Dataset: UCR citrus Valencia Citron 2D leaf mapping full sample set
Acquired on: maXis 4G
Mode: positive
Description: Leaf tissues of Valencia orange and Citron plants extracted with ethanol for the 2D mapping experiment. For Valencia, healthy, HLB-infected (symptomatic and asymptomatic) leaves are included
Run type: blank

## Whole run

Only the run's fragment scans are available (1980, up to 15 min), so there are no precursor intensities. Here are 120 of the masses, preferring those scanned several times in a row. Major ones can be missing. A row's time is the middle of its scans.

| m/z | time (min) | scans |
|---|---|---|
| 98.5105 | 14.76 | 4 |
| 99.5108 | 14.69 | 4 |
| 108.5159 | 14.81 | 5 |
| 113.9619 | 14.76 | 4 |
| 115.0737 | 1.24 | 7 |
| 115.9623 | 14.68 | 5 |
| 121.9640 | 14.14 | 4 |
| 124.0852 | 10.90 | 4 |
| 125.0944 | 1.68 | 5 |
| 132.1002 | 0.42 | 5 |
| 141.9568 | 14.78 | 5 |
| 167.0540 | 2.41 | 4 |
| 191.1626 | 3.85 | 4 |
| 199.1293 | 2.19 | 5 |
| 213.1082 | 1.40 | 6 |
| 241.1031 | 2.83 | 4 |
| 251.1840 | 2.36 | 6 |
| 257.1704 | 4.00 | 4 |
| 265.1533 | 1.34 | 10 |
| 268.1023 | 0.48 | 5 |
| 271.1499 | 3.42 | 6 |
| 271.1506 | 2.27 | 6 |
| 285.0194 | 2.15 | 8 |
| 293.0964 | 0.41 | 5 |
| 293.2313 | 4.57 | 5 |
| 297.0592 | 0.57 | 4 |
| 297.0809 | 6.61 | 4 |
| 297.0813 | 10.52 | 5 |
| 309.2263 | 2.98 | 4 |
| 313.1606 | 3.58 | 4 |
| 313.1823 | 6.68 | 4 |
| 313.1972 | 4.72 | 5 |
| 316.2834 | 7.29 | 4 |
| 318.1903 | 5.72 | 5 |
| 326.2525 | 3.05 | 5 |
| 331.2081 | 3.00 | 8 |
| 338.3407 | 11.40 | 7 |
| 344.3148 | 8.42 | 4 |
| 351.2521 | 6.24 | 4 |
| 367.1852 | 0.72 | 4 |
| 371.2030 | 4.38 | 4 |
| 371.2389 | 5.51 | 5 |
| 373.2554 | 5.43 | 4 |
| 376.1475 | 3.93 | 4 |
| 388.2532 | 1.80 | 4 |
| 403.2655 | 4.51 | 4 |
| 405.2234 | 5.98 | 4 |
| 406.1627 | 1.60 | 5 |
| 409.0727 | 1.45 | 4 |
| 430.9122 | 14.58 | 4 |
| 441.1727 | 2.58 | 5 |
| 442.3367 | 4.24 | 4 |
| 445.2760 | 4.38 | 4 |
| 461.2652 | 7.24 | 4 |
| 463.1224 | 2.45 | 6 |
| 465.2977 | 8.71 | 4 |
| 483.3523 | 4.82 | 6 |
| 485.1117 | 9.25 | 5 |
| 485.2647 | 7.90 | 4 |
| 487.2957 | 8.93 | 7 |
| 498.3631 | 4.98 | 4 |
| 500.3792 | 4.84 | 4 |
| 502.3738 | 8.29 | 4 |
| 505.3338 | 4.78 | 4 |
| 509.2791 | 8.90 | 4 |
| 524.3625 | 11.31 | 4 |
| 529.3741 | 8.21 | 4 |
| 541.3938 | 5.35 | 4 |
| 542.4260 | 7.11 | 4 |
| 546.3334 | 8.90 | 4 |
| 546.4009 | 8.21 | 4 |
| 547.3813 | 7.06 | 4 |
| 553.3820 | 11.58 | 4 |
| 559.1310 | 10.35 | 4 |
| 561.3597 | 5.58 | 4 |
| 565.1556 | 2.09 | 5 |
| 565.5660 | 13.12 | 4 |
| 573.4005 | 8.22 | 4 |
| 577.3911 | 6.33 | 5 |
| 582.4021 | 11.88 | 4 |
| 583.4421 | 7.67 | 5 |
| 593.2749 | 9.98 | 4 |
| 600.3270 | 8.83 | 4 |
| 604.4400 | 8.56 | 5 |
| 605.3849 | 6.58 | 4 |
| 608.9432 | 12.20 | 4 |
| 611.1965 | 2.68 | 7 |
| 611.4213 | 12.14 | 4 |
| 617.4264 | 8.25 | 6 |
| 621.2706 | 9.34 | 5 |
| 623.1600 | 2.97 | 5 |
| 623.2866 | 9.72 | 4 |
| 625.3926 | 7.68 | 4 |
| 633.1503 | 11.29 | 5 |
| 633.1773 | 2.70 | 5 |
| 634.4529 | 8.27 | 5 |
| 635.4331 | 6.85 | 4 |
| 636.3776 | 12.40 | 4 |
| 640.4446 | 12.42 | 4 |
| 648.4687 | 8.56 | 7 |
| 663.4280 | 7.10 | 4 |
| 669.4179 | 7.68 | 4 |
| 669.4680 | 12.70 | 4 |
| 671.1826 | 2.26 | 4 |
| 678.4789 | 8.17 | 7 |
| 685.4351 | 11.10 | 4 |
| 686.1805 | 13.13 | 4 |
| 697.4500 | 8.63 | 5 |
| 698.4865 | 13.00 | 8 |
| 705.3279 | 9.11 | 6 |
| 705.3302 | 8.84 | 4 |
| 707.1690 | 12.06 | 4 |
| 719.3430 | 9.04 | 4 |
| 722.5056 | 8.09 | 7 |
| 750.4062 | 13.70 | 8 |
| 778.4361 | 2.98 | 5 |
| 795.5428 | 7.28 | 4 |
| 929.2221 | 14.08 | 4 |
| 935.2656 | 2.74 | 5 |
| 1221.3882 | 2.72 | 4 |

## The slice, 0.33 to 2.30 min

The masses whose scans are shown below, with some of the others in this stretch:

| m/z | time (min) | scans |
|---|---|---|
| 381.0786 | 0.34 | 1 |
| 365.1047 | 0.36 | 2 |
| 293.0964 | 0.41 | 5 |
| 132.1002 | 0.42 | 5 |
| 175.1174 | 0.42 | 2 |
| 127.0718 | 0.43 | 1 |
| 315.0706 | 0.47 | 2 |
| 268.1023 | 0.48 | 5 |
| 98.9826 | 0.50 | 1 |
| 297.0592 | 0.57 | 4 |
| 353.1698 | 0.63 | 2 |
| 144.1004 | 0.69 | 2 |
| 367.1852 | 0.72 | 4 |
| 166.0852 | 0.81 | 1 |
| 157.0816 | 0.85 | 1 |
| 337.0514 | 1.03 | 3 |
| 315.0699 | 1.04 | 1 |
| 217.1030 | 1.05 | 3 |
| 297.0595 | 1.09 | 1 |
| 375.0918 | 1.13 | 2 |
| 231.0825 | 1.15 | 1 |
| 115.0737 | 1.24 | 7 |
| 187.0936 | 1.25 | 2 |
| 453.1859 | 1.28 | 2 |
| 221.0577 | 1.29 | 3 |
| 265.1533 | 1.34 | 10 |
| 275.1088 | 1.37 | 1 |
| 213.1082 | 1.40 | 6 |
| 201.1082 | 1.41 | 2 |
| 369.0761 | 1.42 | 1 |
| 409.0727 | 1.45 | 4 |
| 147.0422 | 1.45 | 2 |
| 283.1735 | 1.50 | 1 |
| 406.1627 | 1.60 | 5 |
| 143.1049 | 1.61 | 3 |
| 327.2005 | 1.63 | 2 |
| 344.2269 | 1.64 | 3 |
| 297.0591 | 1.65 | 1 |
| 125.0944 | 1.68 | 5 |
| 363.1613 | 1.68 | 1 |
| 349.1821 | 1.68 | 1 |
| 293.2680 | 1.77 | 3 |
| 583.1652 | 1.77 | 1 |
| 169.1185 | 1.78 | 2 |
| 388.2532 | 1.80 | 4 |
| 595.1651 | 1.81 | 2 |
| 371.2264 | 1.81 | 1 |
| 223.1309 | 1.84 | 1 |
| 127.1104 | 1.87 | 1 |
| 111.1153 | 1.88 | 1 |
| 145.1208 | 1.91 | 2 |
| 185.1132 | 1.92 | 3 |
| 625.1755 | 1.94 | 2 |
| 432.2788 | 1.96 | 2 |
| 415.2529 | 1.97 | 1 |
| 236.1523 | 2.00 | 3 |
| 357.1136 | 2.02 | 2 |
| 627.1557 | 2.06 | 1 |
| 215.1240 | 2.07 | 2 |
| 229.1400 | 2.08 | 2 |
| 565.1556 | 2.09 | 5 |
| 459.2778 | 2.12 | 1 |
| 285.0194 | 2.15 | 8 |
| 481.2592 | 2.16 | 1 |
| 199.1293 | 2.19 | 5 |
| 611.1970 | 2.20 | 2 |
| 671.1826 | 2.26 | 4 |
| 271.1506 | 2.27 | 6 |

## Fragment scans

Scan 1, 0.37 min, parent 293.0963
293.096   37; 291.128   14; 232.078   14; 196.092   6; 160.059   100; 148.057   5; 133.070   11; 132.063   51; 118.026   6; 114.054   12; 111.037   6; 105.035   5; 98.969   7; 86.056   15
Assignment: Tentatively EDTA, O=C(O)CN(CCN(CC(=O)O)CC(=O)O)CC(=O)O (C10H16N2O8, [M+H]+). Confidence 0.58. Likely class: Carboxylic acids and derivatives.
Possible structures for C10H16N2O8 [M+H]+ (probability):
- 58% EDTA, O=C(O)CN(CCN(CC(=O)O)CC(=O)O)CC(=O)O
- 5% O=COCN(CCN(CC(=O)O)CC(=O)O)COC=O
- 37% something else

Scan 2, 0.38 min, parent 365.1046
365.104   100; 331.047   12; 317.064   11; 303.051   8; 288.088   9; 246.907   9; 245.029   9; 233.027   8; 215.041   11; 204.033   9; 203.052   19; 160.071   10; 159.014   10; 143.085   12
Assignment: Best ion formula, uncertain: C12H22NaO11+. A better scan would help confirm this.

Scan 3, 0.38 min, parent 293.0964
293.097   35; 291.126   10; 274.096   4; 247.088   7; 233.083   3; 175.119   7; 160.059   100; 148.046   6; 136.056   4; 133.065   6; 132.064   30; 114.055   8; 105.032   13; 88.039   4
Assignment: Tentatively EDTA, O=C(O)CN(CCN(CC(=O)O)CC(=O)O)CC(=O)O (C10H16N2O8, [M+H]+). Confidence 0.58. Likely class: Carboxylic acids and derivatives.
Possible structures for C10H16N2O8 [M+H]+ (probability):
- 58% EDTA, O=C(O)CN(CCN(CC(=O)O)CC(=O)O)CC(=O)O
- 3% EDDS, O=C(O)CC(NCCNC(CC(=O)O)C(=O)O)C(=O)O
- 39% something else

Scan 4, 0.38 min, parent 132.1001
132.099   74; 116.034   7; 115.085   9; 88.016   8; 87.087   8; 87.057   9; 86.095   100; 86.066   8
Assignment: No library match. No formula scored well. Precursor loses CH2O2 to 86.095. Low-mass fragments fit 86.095 C5H12N+. Often a marker: 86.095 (leucine or isoleucine immonium); isomers are possible.

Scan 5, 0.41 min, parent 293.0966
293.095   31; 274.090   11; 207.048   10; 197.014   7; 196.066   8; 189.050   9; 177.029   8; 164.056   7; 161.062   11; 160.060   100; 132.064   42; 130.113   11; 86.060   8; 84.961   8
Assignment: Tentatively EDTA, O=C(O)CN(CCN(CC(=O)O)CC(=O)O)CC(=O)O (C10H16N2O8, [M+H]+). Confidence 0.58. Likely class: Carboxylic acids and derivatives.
Possible structures for C10H16N2O8 [M+H]+ (probability):
- 58% EDTA, O=C(O)CN(CCN(CC(=O)O)CC(=O)O)CC(=O)O
- 42% something else

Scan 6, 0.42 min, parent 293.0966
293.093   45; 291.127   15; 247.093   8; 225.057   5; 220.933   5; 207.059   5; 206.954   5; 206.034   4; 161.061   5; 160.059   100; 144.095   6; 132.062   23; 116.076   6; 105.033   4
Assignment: Tentatively EDTA, O=C(O)CN(CCN(CC(=O)O)CC(=O)O)CC(=O)O (C10H16N2O8, [M+H]+). Confidence 0.58. Likely class: Carboxylic acids and derivatives.
Possible structures for C10H16N2O8 [M+H]+ (probability):
- 58% EDTA, O=C(O)CN(CCN(CC(=O)O)CC(=O)O)CC(=O)O
- 42% something else

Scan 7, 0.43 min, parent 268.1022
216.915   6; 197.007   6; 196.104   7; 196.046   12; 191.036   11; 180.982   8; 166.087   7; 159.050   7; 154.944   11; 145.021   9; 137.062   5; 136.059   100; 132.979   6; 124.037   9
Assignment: C10H14N5O4+; most likely C10H13N5O4 as [M+H]+. No structure assigned. Confidence 0.89. Likely class: Purine nucleosides. A better scan would help confirm this.
Possible structures for C10H13N5O4 [M+H]+ (probability):
- 28% Adenosine, Nc1ncnc2c1ncn2C1OC(CO)C(O)C1O
- 7% 2-(6-aminopurin-9-yl)-5-methoxyoxolane-3,4-diol, COC1OC(n2cnc3c(N)ncnc32)C(O)C1O
- 65% something else

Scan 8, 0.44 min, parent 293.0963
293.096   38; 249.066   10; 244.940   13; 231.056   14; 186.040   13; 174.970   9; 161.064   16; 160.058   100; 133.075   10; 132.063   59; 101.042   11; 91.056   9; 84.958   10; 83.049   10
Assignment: Best ion formula, uncertain: C10H17N2O8+.

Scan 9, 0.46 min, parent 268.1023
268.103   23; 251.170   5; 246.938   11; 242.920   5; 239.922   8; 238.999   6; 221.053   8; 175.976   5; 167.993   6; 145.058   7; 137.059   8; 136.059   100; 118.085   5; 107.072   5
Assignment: [M+H]+ of C10H13N5O4; a weak lead is Adenosine, Nc1ncnc2c1ncn2C1OC(CO)C(O)C1O or something close to it. Confidence 0.53. Likely class: Purine nucleosides. A better scan would help confirm this.
Possible structures for C10H13N5O4 [M+H]+ (probability):
- 24% Adenosine, Nc1ncnc2c1ncn2C1OC(CO)C(O)C1O
- 76% something else

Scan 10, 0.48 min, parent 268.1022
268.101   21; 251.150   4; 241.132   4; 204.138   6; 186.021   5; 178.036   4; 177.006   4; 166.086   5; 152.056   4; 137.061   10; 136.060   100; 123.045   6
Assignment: [M+H]+ of C10H13N5O4; a weak lead is Adenosine, Nc1ncnc2c1ncn2C1OC(CO)C(O)C1O or something close to it. A better scan would help confirm this. Confidence 0.53.
Possible structures for C10H13N5O4 [M+H]+ (probability):
- 24% Adenosine, Nc1ncnc2c1ncn2C1OC(CO)C(O)C1O
- 76% something else

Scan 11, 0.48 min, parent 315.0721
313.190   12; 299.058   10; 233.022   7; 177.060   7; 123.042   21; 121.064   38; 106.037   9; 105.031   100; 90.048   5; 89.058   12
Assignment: Composition C13H15O9+; not identified further. A better scan would help confirm this. Much of the strong signal is not assigned to this ion.

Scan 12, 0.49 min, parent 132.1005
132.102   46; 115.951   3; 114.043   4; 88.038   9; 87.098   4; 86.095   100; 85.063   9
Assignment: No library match. No formula scored well. Precursor loses CH2O2 to 86.095. Low-mass fragments fit 88.038 C3H6NO2+.

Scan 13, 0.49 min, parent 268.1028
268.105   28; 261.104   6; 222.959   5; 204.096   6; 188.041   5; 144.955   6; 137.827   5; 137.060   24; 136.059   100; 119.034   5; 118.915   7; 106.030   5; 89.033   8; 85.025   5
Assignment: C10H14N5O4+; most likely C10H13N5O4 as [M+H]+. No structure assigned. A better scan would help confirm this. Confidence 0.89.
Possible structures for C10H13N5O4 [M+H]+ (probability):
- 29% Adenosine, Nc1ncnc2c1ncn2C1OC(CO)C(O)C1O
- 7% 2-(hydroxymethyl)-5-(2-imino-1H-purin-9-yl)oxolane-3,4-diol, N=c1nc2c(c[nH]1)ncn2C1OC(CO)C(O)C1O
- 64% something else

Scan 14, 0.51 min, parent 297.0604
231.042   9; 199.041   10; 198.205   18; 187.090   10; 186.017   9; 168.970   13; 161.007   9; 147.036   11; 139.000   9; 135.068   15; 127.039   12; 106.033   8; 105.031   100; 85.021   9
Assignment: Best ion formula, uncertain: C13H13O8+. Another ion of the same compound would help confirm this. Much of the strong signal is not assigned to this ion.

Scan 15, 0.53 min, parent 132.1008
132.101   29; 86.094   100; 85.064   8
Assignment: Best ion formula, uncertain: C6H14NO2+. A better scan would help confirm this.

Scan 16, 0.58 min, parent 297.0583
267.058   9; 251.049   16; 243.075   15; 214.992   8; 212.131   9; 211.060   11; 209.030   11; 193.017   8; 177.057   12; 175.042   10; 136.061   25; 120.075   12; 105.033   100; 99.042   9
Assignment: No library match. No formula scored well.

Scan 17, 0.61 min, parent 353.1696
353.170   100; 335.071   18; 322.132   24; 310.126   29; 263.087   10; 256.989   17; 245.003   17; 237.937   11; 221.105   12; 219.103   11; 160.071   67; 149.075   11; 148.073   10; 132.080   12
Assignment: Composition C17H25N2O6+; not identified further. A better scan would help confirm this.

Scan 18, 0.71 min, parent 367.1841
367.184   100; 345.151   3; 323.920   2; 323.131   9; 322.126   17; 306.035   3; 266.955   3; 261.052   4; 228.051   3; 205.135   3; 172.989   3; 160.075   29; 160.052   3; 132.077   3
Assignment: C18H27N2O6+; most likely C18H26N2O6 as [M+H]+. No structure assigned. A better scan would help confirm this. Confidence 0.90.
Possible structures for C18H26N2O6 [M+H]+ (probability):
- 48% CN(C)CCc1c[nH]c2ccc(OC3OC(CO)C(O)C(O)C3O)cc12
- 17% CN(C)CCc1c[nH]c2cc(OC3OC(CO)C(O)C(O)C3O)ccc12
- 35% something else

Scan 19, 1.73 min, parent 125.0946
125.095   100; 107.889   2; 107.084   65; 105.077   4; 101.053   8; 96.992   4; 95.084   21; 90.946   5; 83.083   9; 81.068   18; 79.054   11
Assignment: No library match. No formula scored well. Precursor loses H2O to 107.084, CH2O to 95.084, C2H2O to 83.083. Low-mass fragments fit 79.054 C6H7+.

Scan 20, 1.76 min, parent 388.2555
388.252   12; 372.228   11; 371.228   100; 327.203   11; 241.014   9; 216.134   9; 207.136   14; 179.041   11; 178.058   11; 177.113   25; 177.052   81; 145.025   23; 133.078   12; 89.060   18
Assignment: Likely Octaethylene glycol, OCCOCCOCCOCCOCCOCCOCCOCCO (C16H34O9, [M+NH4]+). Confidence 0.81. Likely class: Organooxygen compounds. A better scan would help confirm this.
Possible structures for C16H34O9 [M+NH4]+ (probability):
- 81% Octaethylene glycol, OCCOCCOCCOCCOCCOCCOCCOCCO
- 19% something else

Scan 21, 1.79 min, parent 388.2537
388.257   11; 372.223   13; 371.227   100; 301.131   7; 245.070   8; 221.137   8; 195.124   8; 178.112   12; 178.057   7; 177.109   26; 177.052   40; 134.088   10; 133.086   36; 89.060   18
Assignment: Tentatively Octaethylene glycol, OCCOCCOCCOCCOCCOCCOCCOCCO (C16H34O9, [M+NH4]+). Confidence 0.56.
Possible structures for C16H34O9 [M+NH4]+ (probability):
- 56% Octaethylene glycol, OCCOCCOCCOCCOCCOCCOCCOCCO
- 44% something else

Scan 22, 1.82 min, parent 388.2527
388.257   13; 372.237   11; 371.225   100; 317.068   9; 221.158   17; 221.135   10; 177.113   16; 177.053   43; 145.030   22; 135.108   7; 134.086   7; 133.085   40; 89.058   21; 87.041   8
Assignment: Tentatively Octaethylene glycol, OCCOCCOCCOCCOCCOCCOCCOCCO (C16H34O9, [M+NH4]+). Confidence 0.51.
Possible structures for C16H34O9 [M+NH4]+ (probability):
- 51% Octaethylene glycol, OCCOCCOCCOCCOCCOCCOCCOCCO
- 49% something else

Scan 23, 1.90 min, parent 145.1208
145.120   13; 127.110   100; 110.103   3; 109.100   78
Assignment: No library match. No formula scored well. Precursor loses H2O to 127.110, 2 H2O to 109.100.

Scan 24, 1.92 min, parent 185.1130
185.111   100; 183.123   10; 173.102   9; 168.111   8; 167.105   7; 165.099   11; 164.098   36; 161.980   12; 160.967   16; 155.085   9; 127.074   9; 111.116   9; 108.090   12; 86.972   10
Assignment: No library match. No formula scored well.

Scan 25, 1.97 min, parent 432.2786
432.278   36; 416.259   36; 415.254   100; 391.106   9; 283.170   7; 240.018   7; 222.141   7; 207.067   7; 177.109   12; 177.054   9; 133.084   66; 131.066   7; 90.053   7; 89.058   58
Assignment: Best ion formula, uncertain: C18H42NO10+. The call may need more than this one scan.

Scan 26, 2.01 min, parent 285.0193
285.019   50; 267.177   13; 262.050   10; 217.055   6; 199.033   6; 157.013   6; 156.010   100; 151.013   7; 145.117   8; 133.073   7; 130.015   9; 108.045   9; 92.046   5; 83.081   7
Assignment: Tentatively Sulfaclozine, Nc1ccc(S(=O)(=O)Nc2cncc(Cl)n2)cc1 (C10H9ClN4O2S, [M+H]+). Confidence 0.58. Likely class: Benzene and substituted derivatives.
Possible structures for C10H9ClN4O2S [M+H]+ (probability):
- 58% Sulfaclozine, Nc1ccc(S(=O)(=O)Nc2cncc(Cl)n2)cc1
- 34% Sulfachloropyridazine, Nc1ccc(S(=O)(=O)Nc2ccc(Cl)nn2)cc1
- 3% sulfachlorpyrazine, Nc1ccc(S(=O)(=O)Nc2cnc(Cl)cn2)cc1
- 5% something else

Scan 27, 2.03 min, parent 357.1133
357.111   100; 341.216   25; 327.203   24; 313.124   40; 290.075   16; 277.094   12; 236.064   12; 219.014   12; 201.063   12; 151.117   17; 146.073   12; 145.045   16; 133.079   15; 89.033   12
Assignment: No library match. No formula scored well. Precursor loses CO2 to 313.124.

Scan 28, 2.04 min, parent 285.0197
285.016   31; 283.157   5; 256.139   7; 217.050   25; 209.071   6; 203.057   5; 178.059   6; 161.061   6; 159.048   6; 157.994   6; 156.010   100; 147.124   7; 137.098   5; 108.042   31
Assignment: Tentatively Sulfaclozine, Nc1ccc(S(=O)(=O)Nc2cncc(Cl)n2)cc1 (C10H9ClN4O2S, [M+H]+). Confidence 0.58. Likely class: Benzene and substituted derivatives.
Possible structures for C10H9ClN4O2S [M+H]+ (probability):
- 58% Sulfaclozine, Nc1ccc(S(=O)(=O)Nc2cncc(Cl)n2)cc1
- 32% Sulfachloropyridazine, Nc1ccc(S(=O)(=O)Nc2ccc(Cl)nn2)cc1
- 10% something else

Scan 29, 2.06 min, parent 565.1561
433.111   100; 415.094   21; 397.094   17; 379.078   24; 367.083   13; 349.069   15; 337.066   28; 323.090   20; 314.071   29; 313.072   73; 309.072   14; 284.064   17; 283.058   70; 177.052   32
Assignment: C26H29O14+; most likely C26H28O14 as [M+H]+. No structure assigned. Confidence 0.92.
Possible structures for C26H28O14 [M+H]+ (probability):
- 10% Isovitexin 2''-O-arabinoside, O=c1cc(-c2ccc(O)cc2)oc2cc(O)c(C3OC(CO)C(O)C(O)C3OC3OCC(O)C(O)C3O)c(O)c12
- 6% O=c1cc(-c2ccc(O)cc2)oc2c(C3OC(CO)C(O)C(O)C3OC3OCC(O)C(O)C3O)c(O)cc(O)c12
- 4% O=c1cc(-c2ccc(O)cc2)oc2c(C3OC(CO)C(O)C(O)C3OC3OC(CO)C(O)C3O)c(O)cc(O)c12
- 80% something else

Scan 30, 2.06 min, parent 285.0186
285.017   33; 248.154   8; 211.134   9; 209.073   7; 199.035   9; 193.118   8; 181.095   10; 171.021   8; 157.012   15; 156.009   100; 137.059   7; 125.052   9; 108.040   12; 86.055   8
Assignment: Tentatively Sulfaclozine, Nc1ccc(S(=O)(=O)Nc2cncc(Cl)n2)cc1 (C10H9ClN4O2S, [M+H]+). Confidence 0.58.
Possible structures for C10H9ClN4O2S [M+H]+ (probability):
- 58% Sulfaclozine, Nc1ccc(S(=O)(=O)Nc2cncc(Cl)n2)cc1
- 27% Sulfachloropyridazine, Nc1ccc(S(=O)(=O)Nc2ccc(Cl)nn2)cc1
- 15% something else

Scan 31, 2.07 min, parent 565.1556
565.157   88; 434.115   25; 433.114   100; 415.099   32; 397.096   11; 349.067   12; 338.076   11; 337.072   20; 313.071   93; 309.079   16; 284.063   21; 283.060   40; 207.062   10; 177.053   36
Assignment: C26H29O14+; most likely C26H28O14 as [M+H]+. No structure assigned. Confidence 0.97. Likely class: Flavonoids.
Possible structures for C26H28O14 [M+H]+ (probability):
- 10% Isovitexin 2''-O-arabinoside, O=c1cc(-c2ccc(O)cc2)oc2cc(O)c(C3OC(CO)C(O)C(O)C3OC3OCC(O)C(O)C3O)c(O)c12
- 6% O=c1cc(-c2ccc(O)cc2)oc2c(C3OC(CO)C(O)C(O)C3OC3OCC(O)C(O)C3O)c(O)cc(O)c12
- 4% O=c1cc(-c2ccc(O)cc2)oc2c(C3OC(CO)C(O)C(O)C3OC3OC(CO)C(O)C3O)c(O)cc(O)c12
- 80% something else

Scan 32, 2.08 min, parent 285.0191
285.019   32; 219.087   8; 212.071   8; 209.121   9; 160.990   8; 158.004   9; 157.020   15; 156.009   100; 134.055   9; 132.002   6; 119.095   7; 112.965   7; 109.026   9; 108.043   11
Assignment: Tentatively Sulfachloropyridazine, Nc1ccc(S(=O)(=O)Nc2ccc(Cl)nn2)cc1 (C10H9ClN4O2S, [M+H]+). Confidence 0.58. Likely class: Benzene and substituted derivatives.
Possible structures for C10H9ClN4O2S [M+H]+ (probability):
- 58% Sulfachloropyridazine, Nc1ccc(S(=O)(=O)Nc2ccc(Cl)nn2)cc1
- 27% Sulfaclozine, Nc1ccc(S(=O)(=O)Nc2cncc(Cl)n2)cc1
- 15% something else

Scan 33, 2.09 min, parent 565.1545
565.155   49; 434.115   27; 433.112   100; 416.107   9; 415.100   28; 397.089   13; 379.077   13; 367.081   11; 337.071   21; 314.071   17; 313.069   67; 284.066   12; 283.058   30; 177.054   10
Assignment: C26H29O14+; most likely C26H28O14 as [M+H]+. No structure assigned. Confidence 0.99. Likely class: Flavonoids.
Possible structures for C26H28O14 [M+H]+ (probability):
- 10% Isovitexin 2''-O-arabinoside, O=c1cc(-c2ccc(O)cc2)oc2cc(O)c(C3OC(CO)C(O)C(O)C3OC3OCC(O)C(O)C3O)c(O)c12
- 6% O=c1cc(-c2ccc(O)cc2)oc2c(C3OC(CO)C(O)C(O)C3OC3OCC(O)C(O)C3O)c(O)cc(O)c12
- 4% O=c1cc(-c2ccc(O)cc2)oc2c(C3OC(CO)C(O)C(O)C3OC3OC(CO)C(O)C3O)c(O)cc(O)c12
- 80% something else

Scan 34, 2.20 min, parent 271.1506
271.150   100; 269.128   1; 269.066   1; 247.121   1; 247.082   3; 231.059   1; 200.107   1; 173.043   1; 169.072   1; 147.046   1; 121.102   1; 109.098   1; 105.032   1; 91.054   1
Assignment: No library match. No formula scored well. Precursor loses C6H10O5 to 109.098. Low-mass fragments fit 121.102 C9H13+, 91.054 C7H7+. Often a marker: 91.054 (benzyl or tropylium); isomers are possible.

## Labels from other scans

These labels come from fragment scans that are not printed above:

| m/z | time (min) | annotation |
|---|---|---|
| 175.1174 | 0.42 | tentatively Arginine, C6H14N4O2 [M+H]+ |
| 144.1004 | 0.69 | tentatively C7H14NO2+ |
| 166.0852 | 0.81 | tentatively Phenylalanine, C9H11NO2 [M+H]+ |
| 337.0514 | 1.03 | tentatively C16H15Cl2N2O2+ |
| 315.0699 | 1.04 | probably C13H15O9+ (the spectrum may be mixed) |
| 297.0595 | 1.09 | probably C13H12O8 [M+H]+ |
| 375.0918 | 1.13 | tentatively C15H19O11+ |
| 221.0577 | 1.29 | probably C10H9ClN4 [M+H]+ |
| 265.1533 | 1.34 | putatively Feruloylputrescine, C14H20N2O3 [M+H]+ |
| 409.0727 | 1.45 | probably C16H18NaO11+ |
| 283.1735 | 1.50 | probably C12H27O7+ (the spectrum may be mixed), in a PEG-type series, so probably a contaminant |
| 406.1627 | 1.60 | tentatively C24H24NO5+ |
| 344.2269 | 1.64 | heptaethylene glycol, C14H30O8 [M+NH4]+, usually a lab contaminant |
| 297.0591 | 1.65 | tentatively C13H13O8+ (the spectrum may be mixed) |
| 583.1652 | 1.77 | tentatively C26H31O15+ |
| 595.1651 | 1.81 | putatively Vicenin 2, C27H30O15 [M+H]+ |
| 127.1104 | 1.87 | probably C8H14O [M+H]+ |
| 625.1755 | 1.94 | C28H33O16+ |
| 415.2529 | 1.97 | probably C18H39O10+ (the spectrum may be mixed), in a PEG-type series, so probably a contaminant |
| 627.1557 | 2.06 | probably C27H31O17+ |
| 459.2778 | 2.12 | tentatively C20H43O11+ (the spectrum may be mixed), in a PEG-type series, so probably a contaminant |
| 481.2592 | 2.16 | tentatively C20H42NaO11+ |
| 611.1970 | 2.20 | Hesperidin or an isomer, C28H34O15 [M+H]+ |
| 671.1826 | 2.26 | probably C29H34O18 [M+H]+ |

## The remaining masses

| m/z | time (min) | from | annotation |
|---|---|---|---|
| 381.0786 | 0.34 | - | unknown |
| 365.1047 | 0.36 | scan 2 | tentatively C12H22NaO11+ |
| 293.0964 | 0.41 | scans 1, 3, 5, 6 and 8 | tentatively EDTA, C10H16N2O8 [M+H]+, usually a lab contaminant |
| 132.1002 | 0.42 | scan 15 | tentatively C6H14NO2+ |
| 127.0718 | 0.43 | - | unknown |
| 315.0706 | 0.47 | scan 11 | probably C13H15O9+ (the spectrum may be mixed) |
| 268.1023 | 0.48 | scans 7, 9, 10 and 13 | tentatively Adenosine or an isomer, C10H13N5O4 [M+H]+ |
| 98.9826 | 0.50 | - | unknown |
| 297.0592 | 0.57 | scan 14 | tentatively C13H13O8+ (the spectrum may be mixed) |
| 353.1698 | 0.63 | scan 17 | probably C17H25N2O6+ |
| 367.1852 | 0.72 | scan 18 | probably C18H26N2O6 [M+H]+ |
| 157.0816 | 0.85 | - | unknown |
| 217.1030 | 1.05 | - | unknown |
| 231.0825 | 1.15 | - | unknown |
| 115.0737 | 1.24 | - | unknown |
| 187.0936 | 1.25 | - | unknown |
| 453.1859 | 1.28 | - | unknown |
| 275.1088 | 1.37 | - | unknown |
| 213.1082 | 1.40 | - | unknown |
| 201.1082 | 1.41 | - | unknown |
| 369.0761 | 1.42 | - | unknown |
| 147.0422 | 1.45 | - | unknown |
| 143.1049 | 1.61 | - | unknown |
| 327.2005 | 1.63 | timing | probably [M+H]+ of the molecule that gives 344.2269 (heptaethylene glycol), usually a lab contaminant |
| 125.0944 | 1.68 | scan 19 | unknown |
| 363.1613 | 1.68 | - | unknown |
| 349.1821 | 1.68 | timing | probably [M+Na]+ of the molecule that gives 344.2269 (heptaethylene glycol), usually a lab contaminant |
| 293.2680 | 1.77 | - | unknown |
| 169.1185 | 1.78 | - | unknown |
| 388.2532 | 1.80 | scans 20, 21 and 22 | likely Octaethylene glycol, C16H34O9 [M+NH4]+, usually a lab contaminant |
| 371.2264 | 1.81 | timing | probably [M+H]+ of the molecule that gives 388.2532 (likely Octaethylene glycol), usually a lab contaminant |
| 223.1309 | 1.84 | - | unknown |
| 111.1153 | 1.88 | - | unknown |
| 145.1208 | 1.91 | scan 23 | unknown |
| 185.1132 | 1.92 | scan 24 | unknown |
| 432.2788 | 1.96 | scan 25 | tentatively C18H42NO10+ |
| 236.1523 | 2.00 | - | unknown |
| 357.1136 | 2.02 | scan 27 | unknown |
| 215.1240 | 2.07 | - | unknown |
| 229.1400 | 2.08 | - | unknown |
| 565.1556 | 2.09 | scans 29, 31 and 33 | probably C26H28O14 [M+H]+ |
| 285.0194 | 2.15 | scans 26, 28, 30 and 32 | tentatively Sulfaclozine, C10H9ClN4O2S [M+H]+, often an added standard |
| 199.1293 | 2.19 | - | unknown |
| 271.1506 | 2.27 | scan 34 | unknown |

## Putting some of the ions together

- At 1.64 min, 3 masses probably come from one molecule, heptaethylene glycol (C14H30O8), usually a lab contaminant: 344.2269 [M+NH4]+, 327.2005 [M+H]+ and 349.1821 [M+Na]+.
- At 1.80 min, 2 masses probably come from one molecule, likely Octaethylene glycol (C16H34O9), usually a lab contaminant: 388.2532 [M+NH4]+ and 371.2264 [M+H]+.